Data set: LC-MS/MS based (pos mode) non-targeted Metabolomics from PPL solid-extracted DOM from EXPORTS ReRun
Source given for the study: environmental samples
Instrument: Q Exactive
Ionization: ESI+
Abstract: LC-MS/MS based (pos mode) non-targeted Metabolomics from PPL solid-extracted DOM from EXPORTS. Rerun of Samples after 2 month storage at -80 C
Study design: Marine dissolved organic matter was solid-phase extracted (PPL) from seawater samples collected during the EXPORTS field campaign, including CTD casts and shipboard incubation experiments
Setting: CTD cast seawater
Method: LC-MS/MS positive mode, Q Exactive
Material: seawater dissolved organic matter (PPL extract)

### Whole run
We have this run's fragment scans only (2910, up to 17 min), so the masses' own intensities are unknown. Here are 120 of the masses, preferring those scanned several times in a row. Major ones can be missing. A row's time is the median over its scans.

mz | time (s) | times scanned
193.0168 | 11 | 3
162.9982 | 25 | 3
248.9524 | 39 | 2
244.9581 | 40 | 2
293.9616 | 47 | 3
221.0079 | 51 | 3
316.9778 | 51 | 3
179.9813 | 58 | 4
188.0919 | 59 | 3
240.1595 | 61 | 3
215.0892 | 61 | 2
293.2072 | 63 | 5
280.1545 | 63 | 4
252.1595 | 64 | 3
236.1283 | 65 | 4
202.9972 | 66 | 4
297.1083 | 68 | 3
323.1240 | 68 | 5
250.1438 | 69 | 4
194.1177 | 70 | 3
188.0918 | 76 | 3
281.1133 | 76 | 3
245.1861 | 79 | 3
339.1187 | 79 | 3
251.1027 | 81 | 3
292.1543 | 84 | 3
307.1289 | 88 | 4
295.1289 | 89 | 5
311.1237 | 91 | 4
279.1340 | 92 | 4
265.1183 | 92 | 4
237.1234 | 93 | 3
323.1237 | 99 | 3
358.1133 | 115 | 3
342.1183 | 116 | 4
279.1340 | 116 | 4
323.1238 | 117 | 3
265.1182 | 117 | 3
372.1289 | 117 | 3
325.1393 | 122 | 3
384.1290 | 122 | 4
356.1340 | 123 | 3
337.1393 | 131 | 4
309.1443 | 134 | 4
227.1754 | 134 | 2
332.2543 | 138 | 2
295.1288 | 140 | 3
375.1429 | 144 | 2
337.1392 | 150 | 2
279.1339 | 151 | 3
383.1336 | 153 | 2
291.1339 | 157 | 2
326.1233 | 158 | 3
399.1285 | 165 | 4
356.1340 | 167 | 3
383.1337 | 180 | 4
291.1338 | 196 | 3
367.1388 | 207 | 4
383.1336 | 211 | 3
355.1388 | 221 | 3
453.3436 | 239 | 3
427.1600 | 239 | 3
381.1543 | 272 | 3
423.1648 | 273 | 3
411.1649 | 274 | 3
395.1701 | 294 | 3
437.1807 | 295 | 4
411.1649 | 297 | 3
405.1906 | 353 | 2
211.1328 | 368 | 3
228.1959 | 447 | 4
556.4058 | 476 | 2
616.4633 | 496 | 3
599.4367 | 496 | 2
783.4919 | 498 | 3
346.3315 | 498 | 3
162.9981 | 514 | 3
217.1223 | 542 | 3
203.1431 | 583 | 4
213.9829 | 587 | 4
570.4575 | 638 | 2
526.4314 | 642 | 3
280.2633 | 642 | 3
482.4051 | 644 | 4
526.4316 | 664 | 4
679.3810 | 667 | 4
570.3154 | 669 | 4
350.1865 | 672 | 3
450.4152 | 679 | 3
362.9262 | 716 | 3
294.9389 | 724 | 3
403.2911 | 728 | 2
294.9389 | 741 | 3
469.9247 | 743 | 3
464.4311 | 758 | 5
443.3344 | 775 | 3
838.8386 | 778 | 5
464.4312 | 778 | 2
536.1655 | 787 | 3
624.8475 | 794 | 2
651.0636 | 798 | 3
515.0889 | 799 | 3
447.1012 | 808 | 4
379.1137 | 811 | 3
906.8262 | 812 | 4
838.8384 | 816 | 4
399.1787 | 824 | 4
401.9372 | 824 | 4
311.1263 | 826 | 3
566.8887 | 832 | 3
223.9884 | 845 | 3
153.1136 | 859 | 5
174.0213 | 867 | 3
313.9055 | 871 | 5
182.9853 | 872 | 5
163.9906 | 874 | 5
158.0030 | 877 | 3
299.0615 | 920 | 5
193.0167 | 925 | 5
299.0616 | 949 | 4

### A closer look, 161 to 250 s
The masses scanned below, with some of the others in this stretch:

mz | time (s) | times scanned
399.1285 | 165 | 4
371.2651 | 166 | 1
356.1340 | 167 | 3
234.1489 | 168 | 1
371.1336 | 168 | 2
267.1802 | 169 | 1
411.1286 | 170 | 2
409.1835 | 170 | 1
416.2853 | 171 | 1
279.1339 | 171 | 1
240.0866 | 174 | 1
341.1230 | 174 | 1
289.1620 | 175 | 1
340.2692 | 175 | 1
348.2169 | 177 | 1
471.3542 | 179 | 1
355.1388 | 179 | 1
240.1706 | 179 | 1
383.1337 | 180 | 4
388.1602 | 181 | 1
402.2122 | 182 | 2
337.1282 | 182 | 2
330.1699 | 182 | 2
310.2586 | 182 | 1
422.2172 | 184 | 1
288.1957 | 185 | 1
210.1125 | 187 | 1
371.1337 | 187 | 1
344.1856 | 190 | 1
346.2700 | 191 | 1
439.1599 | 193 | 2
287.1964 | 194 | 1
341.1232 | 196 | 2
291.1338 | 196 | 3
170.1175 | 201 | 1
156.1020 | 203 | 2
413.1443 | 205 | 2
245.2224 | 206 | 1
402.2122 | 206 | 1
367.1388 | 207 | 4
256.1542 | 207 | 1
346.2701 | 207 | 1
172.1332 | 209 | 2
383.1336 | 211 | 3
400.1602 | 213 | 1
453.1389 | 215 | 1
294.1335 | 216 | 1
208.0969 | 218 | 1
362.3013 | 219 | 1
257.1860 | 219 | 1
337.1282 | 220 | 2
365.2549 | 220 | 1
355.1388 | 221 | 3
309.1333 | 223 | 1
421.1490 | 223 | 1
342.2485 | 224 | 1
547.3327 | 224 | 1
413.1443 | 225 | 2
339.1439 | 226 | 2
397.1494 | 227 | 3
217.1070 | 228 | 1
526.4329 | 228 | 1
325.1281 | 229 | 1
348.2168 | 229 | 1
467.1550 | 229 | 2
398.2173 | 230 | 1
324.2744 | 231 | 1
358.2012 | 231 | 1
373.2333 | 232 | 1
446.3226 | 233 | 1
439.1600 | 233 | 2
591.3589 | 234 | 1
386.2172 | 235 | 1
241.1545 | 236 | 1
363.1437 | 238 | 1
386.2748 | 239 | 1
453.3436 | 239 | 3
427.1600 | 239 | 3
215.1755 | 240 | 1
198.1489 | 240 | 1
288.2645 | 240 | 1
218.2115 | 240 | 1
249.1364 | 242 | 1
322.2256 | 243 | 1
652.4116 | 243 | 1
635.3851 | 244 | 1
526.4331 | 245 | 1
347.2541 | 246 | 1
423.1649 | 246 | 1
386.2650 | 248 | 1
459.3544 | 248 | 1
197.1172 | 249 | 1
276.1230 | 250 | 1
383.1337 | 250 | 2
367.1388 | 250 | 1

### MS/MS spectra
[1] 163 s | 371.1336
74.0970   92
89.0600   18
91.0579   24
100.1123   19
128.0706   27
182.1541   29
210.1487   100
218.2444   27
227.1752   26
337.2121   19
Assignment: The ion is C17H23O9+. A better scan would help confirm this. Much of the strong signal is not assigned to this ion.

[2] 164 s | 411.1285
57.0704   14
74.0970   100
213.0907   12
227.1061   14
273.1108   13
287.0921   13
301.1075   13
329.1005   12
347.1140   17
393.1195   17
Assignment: Likely formula C19H22O10 ([M+H]+, ion C19H23O10+).

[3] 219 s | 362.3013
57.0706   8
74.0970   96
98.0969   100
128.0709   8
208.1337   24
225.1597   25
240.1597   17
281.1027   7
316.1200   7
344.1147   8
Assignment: By mass alone: 128.0709 C6H10NO2+, 98.0969 C6H12N+, 74.0970 C4H12N+. Ranked ion formulas (unconfirmed): C18H40N3O4+, score 0.27. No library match.

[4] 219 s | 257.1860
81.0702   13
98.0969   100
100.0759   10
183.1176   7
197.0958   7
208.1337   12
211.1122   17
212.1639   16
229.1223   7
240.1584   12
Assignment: Likely formula C13H24N2O3 ([M+H]+, ion C13H25N2O3+).
Assigned peaks:
81.0702 C6H9+ loss of C7H16N2O3
98.0969 C6H12N+ loss of C7H13NO3
100.0759 C5H10NO+ loss of C8H15NO2
208.1337 C12H18NO2+

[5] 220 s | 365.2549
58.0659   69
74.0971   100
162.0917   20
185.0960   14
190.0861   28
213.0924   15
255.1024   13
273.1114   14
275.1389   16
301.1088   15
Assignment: By mass alone: 74.0971 C4H12N+. Formula: undetermined. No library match.

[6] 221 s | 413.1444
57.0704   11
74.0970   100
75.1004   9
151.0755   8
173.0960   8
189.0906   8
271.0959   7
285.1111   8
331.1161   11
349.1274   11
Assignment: Likely formula C19H24O10 ([M+H]+, ion C19H25O10+). Much of the strong signal is not assigned to this ion.

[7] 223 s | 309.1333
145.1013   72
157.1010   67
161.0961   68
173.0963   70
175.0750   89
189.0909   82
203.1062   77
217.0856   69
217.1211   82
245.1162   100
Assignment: Likely formula C16H20O6 ([M+H]+, ion C16H21O6+).
Structure candidates for C16H20O6 [M+H]+, most likely first:
Cornexistin, CC=C1CC2=C(C(=O)OC2=O)C(CCC)C(O)C(=O)CC1O: 14%
none of these: 86%
Assigned peaks:
145.1013 C11H13+ loss of C5H8O6
157.1010 C12H13+ loss of C4H8O6
161.0961 C11H13O+ loss of C5H8O5
173.0963 C12H13O+ loss of C4H8O5
175.0750 C11H11O2+ loss of C5H10O4
189.0909 C12H13O2+ loss of C4H8O4
203.1062 C13H15O2+ loss of C3H6O4
217.0856 C13H13O3+ loss of C3H8O3

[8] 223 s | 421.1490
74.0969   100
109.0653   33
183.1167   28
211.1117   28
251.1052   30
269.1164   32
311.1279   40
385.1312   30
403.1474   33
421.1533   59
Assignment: Best ion formula, uncertain: C21H25O9+. A better scan would help confirm this.
Assigned peaks:
109.0653 C7H9O+
183.1167 C14H15+
211.1117 C15H15O+
311.1279 C19H19O4+ loss of C2H6O5
421.1533 C21H25O9+ (precursor)

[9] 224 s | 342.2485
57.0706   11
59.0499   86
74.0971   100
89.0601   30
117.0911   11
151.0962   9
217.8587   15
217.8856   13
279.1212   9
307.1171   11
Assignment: By mass alone: 117.0911 C6H13O2+, 89.0601 C4H9O2+. Often a marker: 89.0601 (polyethylene glycol unit); isomers are possible. Formula: undetermined. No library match.

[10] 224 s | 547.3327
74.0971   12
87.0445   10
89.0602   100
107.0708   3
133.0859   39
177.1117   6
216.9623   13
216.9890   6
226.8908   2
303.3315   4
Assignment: Likely dodecaethylene glycol, OCCOCCOCCOCCOCCOCCOCCOCCOCCOCCOCCOCCO (C24H50O13, [M+H]+). Likely class: Organooxygen compounds.
Structure candidates for C24H50O13 [M+H]+, most likely first:
dodecaethylene glycol, OCCOCCOCCOCCOCCOCCOCCOCCOCCOCCOCCOCCO: 82%
none of these: 18%
Assigned peaks:
87.0445 C4H7O2+
89.0602 C4H9O2+ from *CCOCCO
133.0859 C6H13O3+ from *CCOCCOCCO
177.1117 C8H17O4+ from *CCOCCOCCOCCO

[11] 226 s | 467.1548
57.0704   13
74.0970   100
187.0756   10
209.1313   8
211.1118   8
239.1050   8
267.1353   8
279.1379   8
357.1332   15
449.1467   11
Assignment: By mass alone: 74.0970 C4H12N+, 57.0704 C4H9+. Formula: undetermined. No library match.

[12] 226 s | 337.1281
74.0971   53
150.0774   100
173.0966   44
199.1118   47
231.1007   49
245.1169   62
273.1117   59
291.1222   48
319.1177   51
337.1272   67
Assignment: Likely formula C17H20O7 ([M+H]+, ion C17H21O7+).
Assigned peaks:
173.0966 C12H13O+ loss of C5H8O6
199.1118 C14H15O+ loss of C3H6O6
245.1169 C15H17O3+ loss of C2H4O4
319.1177 C17H19O6+ loss of H2O
337.1272 C17H21O7+ (precursor)

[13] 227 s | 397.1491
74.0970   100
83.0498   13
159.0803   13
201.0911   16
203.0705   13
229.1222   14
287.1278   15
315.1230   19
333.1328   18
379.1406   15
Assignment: Likely formula C19H24O9 ([M+H]+, ion C19H25O9+).
Assigned peaks:
83.0498 C5H7O+
159.0803 C11H11O+
201.0911 C13H13O2+ loss of C6H12O7
203.0705 C12H11O3+ loss of C7H14O6
229.1222 C15H17O2+ loss of C4H8O7
287.1278 C17H19O4+ loss of C2H6O5
315.1230 C18H19O5+
379.1406 C19H23O8+ loss of H2O

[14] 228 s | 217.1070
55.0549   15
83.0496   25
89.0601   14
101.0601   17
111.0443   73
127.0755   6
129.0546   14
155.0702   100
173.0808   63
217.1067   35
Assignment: [M+H]+ of C10H16O5; best candidate, uncertain: Lactone G (AA-DEG), O=C1CCCCC(=O)OCCOCCO1.
Structure candidates for C10H16O5 [M+H]+, most likely first:
Lactone G (AA-DEG), O=C1CCCCC(=O)OCCOCCO1: 52%
none of these: 48%
Assigned peaks:
55.0549 C4H7+ loss of C6H10O5
83.0496 C5H7O+ loss of C5H10O4
89.0601 C4H9O2+ loss of C6H8O3
101.0601 C5H9O2+ loss of C5H8O3
111.0443 C6H7O2+ loss of C4H10O3
127.0755 C7H11O2+ loss of C3H6O3
129.0546 C6H9O3+ loss of C4H8O2
155.0702 C8H11O3+ loss of C2H6O2
173.0808 C8H13O4+ loss of C2H4O
217.1067 C10H17O5+ (precursor)

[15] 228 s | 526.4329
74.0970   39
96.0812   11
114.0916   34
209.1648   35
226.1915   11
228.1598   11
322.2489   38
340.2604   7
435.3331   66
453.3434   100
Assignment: By mass alone: 114.0916 C6H12NO+, 96.0812 C6H10N+, 74.0970 C4H12N+. Formula: undetermined. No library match.

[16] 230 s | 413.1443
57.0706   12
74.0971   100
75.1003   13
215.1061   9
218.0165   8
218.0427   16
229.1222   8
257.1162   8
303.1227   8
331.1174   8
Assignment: Best ion formula, uncertain: C19H25O10+. Much of the strong signal is not assigned to this ion.

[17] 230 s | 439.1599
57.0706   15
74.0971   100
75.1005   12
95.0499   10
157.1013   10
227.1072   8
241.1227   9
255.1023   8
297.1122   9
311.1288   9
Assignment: Best ion formula, uncertain: C21H27O10+. Much of the strong signal is not assigned to this ion.

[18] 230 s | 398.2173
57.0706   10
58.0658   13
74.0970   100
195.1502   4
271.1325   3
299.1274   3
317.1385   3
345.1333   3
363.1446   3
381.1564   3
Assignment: Best ion formula, uncertain: C20H32NO7+.
Assigned peaks:
57.0706 C4H9+
58.0658 C3H8N+
74.0970 C4H12N+

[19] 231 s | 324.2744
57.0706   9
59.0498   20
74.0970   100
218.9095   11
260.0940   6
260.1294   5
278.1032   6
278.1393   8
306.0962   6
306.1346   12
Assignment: Best ion formula, uncertain: C16H38NO5+.
Assigned peaks:
57.0706 C4H9+
59.0498 C3H7O+

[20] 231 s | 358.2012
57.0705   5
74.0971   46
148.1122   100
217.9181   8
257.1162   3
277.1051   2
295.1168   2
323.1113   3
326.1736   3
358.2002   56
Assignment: Best ion formula, uncertain: C21H28NO4+.
Assigned peaks:
57.0705 C4H9+
74.0971 C4H12N+
148.1122 C10H14N+
358.2002 C21H28NO4+ (precursor)

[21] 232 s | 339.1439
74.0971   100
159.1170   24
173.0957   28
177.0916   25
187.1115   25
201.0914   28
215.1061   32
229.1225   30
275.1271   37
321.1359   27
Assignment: Likely formula C17H22O7 ([M+H]+, ion C17H23O7+).
Assigned peaks:
159.1170 C12H15+ loss of C5H8O7
173.0957 C12H13O+ loss of C5H10O6
177.0916 C11H13O2+ loss of C6H10O5
187.1115 C13H15O+ loss of C4H8O6
201.0914 C13H13O2+ loss of C4H10O5
229.1225 C15H17O2+ loss of C2H6O5

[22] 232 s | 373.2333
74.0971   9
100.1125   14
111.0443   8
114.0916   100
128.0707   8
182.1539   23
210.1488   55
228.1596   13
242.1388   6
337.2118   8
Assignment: Tentatively O=C(O)CCCCC(=O)NCCCCCCNC(=O)CCCCC(=O)O or a related isomer (C18H32N2O6, [M+H]+).
Structure candidates for C18H32N2O6 [M+H]+, most likely first:
O=C(O)CCCCC(=O)NCCCCCCNC(=O)CCCCC(=O)O: 25%
none of these: 75%
Assigned peaks:
74.0971 C4H12N+
100.1125 C6H14N+
111.0443 C6H7O2+
114.0916 C6H12NO+
128.0707 C6H10NO2+
182.1539 C11H20NO+ loss of C7H13NO5
210.1488 C12H20NO2+ loss of C6H13NO4
228.1596 C12H22NO3+ loss of C6H11NO3
242.1388 C12H20NO4+ loss of C6H13NO2

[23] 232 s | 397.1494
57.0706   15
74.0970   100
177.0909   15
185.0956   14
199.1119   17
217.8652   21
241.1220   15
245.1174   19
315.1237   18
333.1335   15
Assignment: Likely formula C19H24O9 ([M+H]+, ion C19H25O9+).
Assigned peaks:
57.0706 C4H9+
177.0909 C11H13O2+
199.1119 C14H15O+ loss of C5H10O8
241.1220 C16H17O2+ loss of C3H8O7
245.1174 C15H17O3+ loss of C4H8O6
315.1237 C18H19O5+
333.1335 C18H21O6+ loss of CH2O2 + H2O

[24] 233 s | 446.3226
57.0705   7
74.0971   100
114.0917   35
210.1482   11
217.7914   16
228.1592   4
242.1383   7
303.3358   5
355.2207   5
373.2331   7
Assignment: Tentatively O=C(O)CCCCCC(=O)NCCCCCCCCNC(=O)CCCCCC(=O)O or a related isomer (C22H40N2O6, [M+NH4]+).
Assigned peaks:
57.0705 C4H9+
74.0971 C4H12N+
114.0917 C6H12NO+
228.1592 C12H22NO3+

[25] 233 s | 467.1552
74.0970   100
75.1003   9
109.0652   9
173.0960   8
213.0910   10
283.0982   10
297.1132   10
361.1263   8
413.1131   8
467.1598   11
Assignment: By mass alone: 109.0652 C7H9O+, 74.0970 C4H12N+. Formula: undetermined. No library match.

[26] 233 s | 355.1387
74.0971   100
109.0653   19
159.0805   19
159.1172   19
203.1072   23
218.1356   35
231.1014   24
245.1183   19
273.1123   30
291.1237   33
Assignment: Likely formula C17H22O8 ([M+H]+, ion C17H23O8+).
Assigned peaks:
109.0653 C7H9O+
159.0805 C11H11O+ loss of C6H12O7
159.1172 C12H15+ loss of C5H8O8
203.1072 C13H15O2+ loss of C4H8O6
231.1014 C14H15O3+ loss of C3H8O5
245.1183 C15H17O3+ loss of C2H6O5
273.1123 C16H17O4+
291.1237 C16H19O5+ loss of CH2O2 + H2O

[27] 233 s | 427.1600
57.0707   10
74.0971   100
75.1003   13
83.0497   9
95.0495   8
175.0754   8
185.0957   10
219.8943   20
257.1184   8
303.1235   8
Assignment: Best ion formula, uncertain: C20H27O10+. This ion alone may not settle the call. Much of the strong signal is not assigned to this ion.

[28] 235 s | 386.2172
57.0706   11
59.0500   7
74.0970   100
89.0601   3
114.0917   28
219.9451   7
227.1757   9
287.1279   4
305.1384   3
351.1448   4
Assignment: Best ion formula, uncertain: C19H32NO7+. This ion alone may not settle the call.
Assigned peaks:
57.0706 C4H9+
59.0500 C3H7O+
74.0970 C4H12N+
114.0917 C6H12NO+
287.1279 C17H19O4+

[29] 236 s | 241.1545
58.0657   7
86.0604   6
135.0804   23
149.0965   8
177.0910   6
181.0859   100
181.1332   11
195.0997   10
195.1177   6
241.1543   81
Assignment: Best ion formula, uncertain: C12H21N2O3+.
Assigned peaks:
58.0657 C3H8N+ loss of C9H13NO3
86.0604 C4H8NO+ loss of C8H13NO2
135.0804 C9H11O+ loss of C3H10N2O2
149.0965 C10H13O+ loss of C2H8N2O2
177.0910 C11H13O2+
181.0859 C10H13O3+ loss of C2H8N2
181.1332 C10H17N2O+ loss of C2H4O2
241.1543 C12H21N2O3+ (precursor)

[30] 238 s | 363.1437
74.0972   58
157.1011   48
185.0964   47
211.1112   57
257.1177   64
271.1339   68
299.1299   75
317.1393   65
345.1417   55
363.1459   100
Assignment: Likely formula C19H22O7 ([M+H]+, ion C19H23O7+).
Structure candidates for C19H22O7 [M+H]+, most likely first:
Nagilactone C, CC(C)c1oc(=O)cc2c1C(O)C1OC(=O)C3(C)C(O)C4OC4C2(C)C13: 12%
none of these: 88%
Assigned peaks:
157.1011 C12H13+
185.0964 C13H13O+ loss of C6H10O6
257.1177 C16H17O3+ loss of C3H6O4
271.1339 C17H19O3+ loss of C2H4O4
317.1393 C18H21O5+ loss of CH2O2
363.1459 C19H23O7+ (precursor)

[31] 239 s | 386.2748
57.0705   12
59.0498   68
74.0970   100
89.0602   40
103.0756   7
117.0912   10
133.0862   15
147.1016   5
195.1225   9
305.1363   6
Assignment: Best ion formula, uncertain: C17H40NO8+.
Assigned peaks:
57.0705 C4H9+
59.0498 C3H7O+
89.0602 C4H9O2+
103.0756 C5H11O2+
117.0912 C6H13O2+
133.0862 C6H13O3+
147.1016 C7H15O3+
195.1225 C8H19O5+ loss of C9H21NO3

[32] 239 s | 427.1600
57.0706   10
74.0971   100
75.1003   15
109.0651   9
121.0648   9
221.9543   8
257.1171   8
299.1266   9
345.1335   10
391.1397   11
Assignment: Best ion formula, uncertain: C20H27O10+. Much of the strong signal is not assigned to this ion.

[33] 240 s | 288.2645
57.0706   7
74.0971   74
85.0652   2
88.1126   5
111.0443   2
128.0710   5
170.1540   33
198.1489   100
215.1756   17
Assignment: By mass alone: 170.1540 C10H20NO+, 74.0971 C4H12N+. Ranked ion formulas (unconfirmed): C15H34N3O2+, score 0.41. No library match.

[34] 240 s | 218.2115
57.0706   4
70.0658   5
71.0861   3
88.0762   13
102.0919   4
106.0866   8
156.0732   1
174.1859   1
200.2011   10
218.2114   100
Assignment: [M+H]+ of C12H27NO2; best candidate, uncertain: 2-[2-hydroxyethyl(octyl)amino]ethanol, CCCCCCCCN(CCO)CCO. Likely class: Organonitrogen compounds.
Structure candidates, most likely first:
2-[2-hydroxyethyl(octyl)amino]ethanol, CCCCCCCCN(CCO)CCO as [M+H]+: 59%
Dodecanoic acid, CCCCCCCCCCCC(=O)O as [M+NH4]+: 7%
none of these: 34%
Assigned peaks:
57.0706 C4H9+ loss of C8H19NO2
70.0658 C4H8N+
71.0861 C5H11+ loss of C7H17NO2
88.0762 C4H10NO+ loss of C8H18O
102.0919 C5H12NO+ loss of C7H16O
106.0866 C4H12NO2+ loss of C8H16
174.1859 C10H24NO+ loss of C2H4O
200.2011 C12H26NO+ loss of H2O
218.2114 C12H28NO2+ (precursor)

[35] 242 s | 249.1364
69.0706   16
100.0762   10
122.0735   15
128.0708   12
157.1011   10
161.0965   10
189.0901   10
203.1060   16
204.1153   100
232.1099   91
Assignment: Likely formula C11H21ClN2O2 ([M+H]+, ion C11H22ClN2O2+).
Structure candidates for C11H21ClN2O2 [M+H]+, most likely first:
NC(=O)CCCCC(=O)NCCCCCCl (in silico): 17%
none of these: 83%
Assigned peaks:
69.0706 C5H9+ loss of C6H13ClN2O2
100.0762 C5H10NO+ loss of C6H12ClNO
122.0735 C5H13ClN+ loss of C6H9NO2
128.0708 C6H10NO2+ loss of C5H12ClN
204.1153 C10H19ClNO+ loss of CH3NO
232.1099 C11H19ClNO2+ loss of NH3

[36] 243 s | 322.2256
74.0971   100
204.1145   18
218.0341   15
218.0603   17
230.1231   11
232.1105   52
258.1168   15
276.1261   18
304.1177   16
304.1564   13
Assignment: By mass alone: 74.0971 C4H12N+. Formula: undetermined. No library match.

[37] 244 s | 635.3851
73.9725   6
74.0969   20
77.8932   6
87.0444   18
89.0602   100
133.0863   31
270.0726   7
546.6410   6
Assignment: Likely HO-PEG14-OH, OCCOCCOCCOCCOCCOCCOCCOCCOCCOCCOCCOCCOCCOCCO (C28H58O15, [M+H]+). Likely class: Organooxygen compounds.
Structure candidates for C28H58O15 [M+H]+, most likely first:
HO-PEG14-OH, OCCOCCOCCOCCOCCOCCOCCOCCOCCOCCOCCOCCOCCOCCO: 80%
none of these: 20%
Assigned peaks:
87.0444 C4H7O2+
89.0602 C4H9O2+ from *CCOCCO
133.0863 C6H13O3+ from *CCOCCOCCO

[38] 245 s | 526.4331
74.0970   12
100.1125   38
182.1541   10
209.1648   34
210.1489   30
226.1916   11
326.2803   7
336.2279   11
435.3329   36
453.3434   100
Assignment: By mass alone: 100.1125 C6H14N+, 74.0970 C4H12N+. Formula: undetermined. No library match.

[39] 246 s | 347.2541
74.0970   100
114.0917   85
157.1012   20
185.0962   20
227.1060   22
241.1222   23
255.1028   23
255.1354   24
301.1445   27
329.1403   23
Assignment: Likely formula C17H31NO5 ([M+NH4]+, ion C17H35N2O5+). A better scan would help confirm this.
Assigned peaks:
74.0970 C4H12N+
114.0917 C6H12NO+
157.1012 C12H13+
185.0962 C13H13O+

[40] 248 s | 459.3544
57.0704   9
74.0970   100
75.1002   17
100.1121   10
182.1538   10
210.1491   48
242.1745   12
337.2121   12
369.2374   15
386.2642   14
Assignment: By mass alone: 100.1121 C6H14N+, 74.0970 C4H12N+, 57.0704 C4H9+. Formula: undetermined. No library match.

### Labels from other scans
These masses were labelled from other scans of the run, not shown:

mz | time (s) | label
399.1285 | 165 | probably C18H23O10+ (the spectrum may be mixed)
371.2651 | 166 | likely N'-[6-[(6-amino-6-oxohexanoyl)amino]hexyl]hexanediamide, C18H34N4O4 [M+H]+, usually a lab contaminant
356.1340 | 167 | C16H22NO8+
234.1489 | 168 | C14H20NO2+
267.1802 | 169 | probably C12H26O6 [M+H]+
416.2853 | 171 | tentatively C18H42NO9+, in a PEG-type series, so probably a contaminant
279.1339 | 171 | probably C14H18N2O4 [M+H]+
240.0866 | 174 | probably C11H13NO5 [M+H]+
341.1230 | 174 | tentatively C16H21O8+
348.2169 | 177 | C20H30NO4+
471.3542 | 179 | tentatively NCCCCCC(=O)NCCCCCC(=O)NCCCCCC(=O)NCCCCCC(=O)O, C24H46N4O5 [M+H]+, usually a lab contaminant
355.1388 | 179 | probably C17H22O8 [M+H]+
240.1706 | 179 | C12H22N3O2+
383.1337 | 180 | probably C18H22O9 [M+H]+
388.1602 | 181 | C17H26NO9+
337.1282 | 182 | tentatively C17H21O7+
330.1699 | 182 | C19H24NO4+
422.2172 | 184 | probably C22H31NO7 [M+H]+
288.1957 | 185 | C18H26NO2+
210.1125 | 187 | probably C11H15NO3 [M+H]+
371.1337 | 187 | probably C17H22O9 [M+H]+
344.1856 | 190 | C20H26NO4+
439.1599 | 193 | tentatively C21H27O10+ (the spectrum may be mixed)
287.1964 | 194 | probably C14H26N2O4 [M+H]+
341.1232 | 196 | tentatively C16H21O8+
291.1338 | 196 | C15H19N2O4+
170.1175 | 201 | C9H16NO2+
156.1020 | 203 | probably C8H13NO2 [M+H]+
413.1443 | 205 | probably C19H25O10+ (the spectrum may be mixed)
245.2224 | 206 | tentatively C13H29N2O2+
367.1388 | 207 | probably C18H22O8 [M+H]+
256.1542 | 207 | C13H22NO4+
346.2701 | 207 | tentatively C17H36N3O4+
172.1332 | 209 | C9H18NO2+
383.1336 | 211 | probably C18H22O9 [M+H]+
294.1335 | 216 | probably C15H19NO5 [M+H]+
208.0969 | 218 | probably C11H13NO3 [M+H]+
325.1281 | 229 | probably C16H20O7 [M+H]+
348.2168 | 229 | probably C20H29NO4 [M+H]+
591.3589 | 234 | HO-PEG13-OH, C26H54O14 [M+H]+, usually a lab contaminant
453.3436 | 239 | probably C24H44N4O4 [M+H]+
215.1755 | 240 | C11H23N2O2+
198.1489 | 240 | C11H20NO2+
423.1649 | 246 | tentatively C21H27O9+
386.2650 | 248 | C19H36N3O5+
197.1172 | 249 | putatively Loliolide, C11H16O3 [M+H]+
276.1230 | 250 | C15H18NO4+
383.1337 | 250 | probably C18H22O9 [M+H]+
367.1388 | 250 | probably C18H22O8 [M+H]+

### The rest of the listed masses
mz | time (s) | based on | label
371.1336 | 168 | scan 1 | probably C17H23O9+ (the spectrum may be mixed)
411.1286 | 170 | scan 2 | probably C19H22O10 [M+H]+
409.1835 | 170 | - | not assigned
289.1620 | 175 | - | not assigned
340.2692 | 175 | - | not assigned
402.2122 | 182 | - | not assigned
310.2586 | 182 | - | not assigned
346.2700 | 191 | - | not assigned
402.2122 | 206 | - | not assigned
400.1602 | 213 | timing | probably [M+NH4]+ of the molecule that gives 383.1336 (C18H22O9)
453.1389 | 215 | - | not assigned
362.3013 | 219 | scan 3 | not assigned
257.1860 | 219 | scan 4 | probably C13H24N2O3 [M+H]+
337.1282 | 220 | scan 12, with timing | probably [M+H-H2O]+ of the molecule that gives 355.1388 (C17H22O8)
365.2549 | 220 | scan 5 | not assigned
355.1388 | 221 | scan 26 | probably C17H22O8 [M+H]+
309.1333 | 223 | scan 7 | probably C16H20O6 [M+H]+
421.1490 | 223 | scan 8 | tentatively C21H25O9+
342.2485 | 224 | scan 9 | not assigned
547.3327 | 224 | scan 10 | likely dodecaethylene glycol, C24H50O13 [M+H]+, usually a lab contaminant
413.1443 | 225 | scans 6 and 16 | probably C19H24O10 [M+H]+ (the spectrum may be mixed)
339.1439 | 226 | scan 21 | probably C17H22O7 [M+H]+
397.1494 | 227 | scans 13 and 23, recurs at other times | probably C19H24O9 [M+H]+ (perhaps background, or a peak's tail)
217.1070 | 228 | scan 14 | tentatively Lactone G (AA-DEG), C10H16O5 [M+H]+, usually a lab contaminant
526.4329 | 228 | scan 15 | not assigned
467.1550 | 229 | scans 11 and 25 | not assigned
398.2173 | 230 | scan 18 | tentatively C20H32NO7+
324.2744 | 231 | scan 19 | tentatively C16H38NO5+
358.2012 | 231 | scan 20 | tentatively C21H28NO4+
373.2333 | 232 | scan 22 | tentatively O=C(O)CCCCC(=O)NCCCCCCNC(=O)CCCCC(=O)O or an isomer, C18H32N2O6 [M+H]+, usually a lab contaminant
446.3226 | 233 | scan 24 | tentatively O=C(O)CCCCCC(=O)NCCCCCCCCNC(=O)CCCCCC(=O)O or an isomer, C22H40N2O6 [M+NH4]+
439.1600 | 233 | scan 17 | tentatively C21H27O10+ (the spectrum may be mixed)
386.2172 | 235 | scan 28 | tentatively C19H32NO7+
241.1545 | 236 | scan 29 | tentatively C12H21N2O3+
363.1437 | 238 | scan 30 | probably C19H22O7 [M+H]+
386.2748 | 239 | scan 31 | tentatively C17H40NO8+
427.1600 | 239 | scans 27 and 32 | tentatively C20H27O10+ (the spectrum may be mixed)
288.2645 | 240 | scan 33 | not assigned
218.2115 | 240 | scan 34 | tentatively 2-[2-hydroxyethyl(octyl)amino]ethanol, C12H27NO2 [M+H]+, usually a lab contaminant
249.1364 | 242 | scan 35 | probably C11H21ClN2O2 [M+H]+
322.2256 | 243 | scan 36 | not assigned
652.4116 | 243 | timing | probably [M+NH4]+ of the molecule that gives 635.3851 (likely HO-PEG14-OH), usually a lab contaminant
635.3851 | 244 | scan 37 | likely HO-PEG14-OH, C28H58O15 [M+H]+, usually a lab contaminant
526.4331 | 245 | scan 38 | not assigned
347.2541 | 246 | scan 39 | probably C17H31NO5 [M+NH4]+
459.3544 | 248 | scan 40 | not assigned

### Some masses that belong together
- At 211 s, 2 masses probably come from one molecule, C18H22O9: 383.1336 [M+H]+ and 400.1602 [M+NH4]+.
- At 221 s, 2 masses probably come from one molecule, C17H22O8: 355.1388 [M+H]+ and 337.1282 [M+H-H2O]+.
- At 244 s, 2 masses probably come from one molecule, likely HO-PEG14-OH (C28H58O15), usually a lab contaminant: 635.3851 [M+H]+ and 652.4116 [M+NH4]+.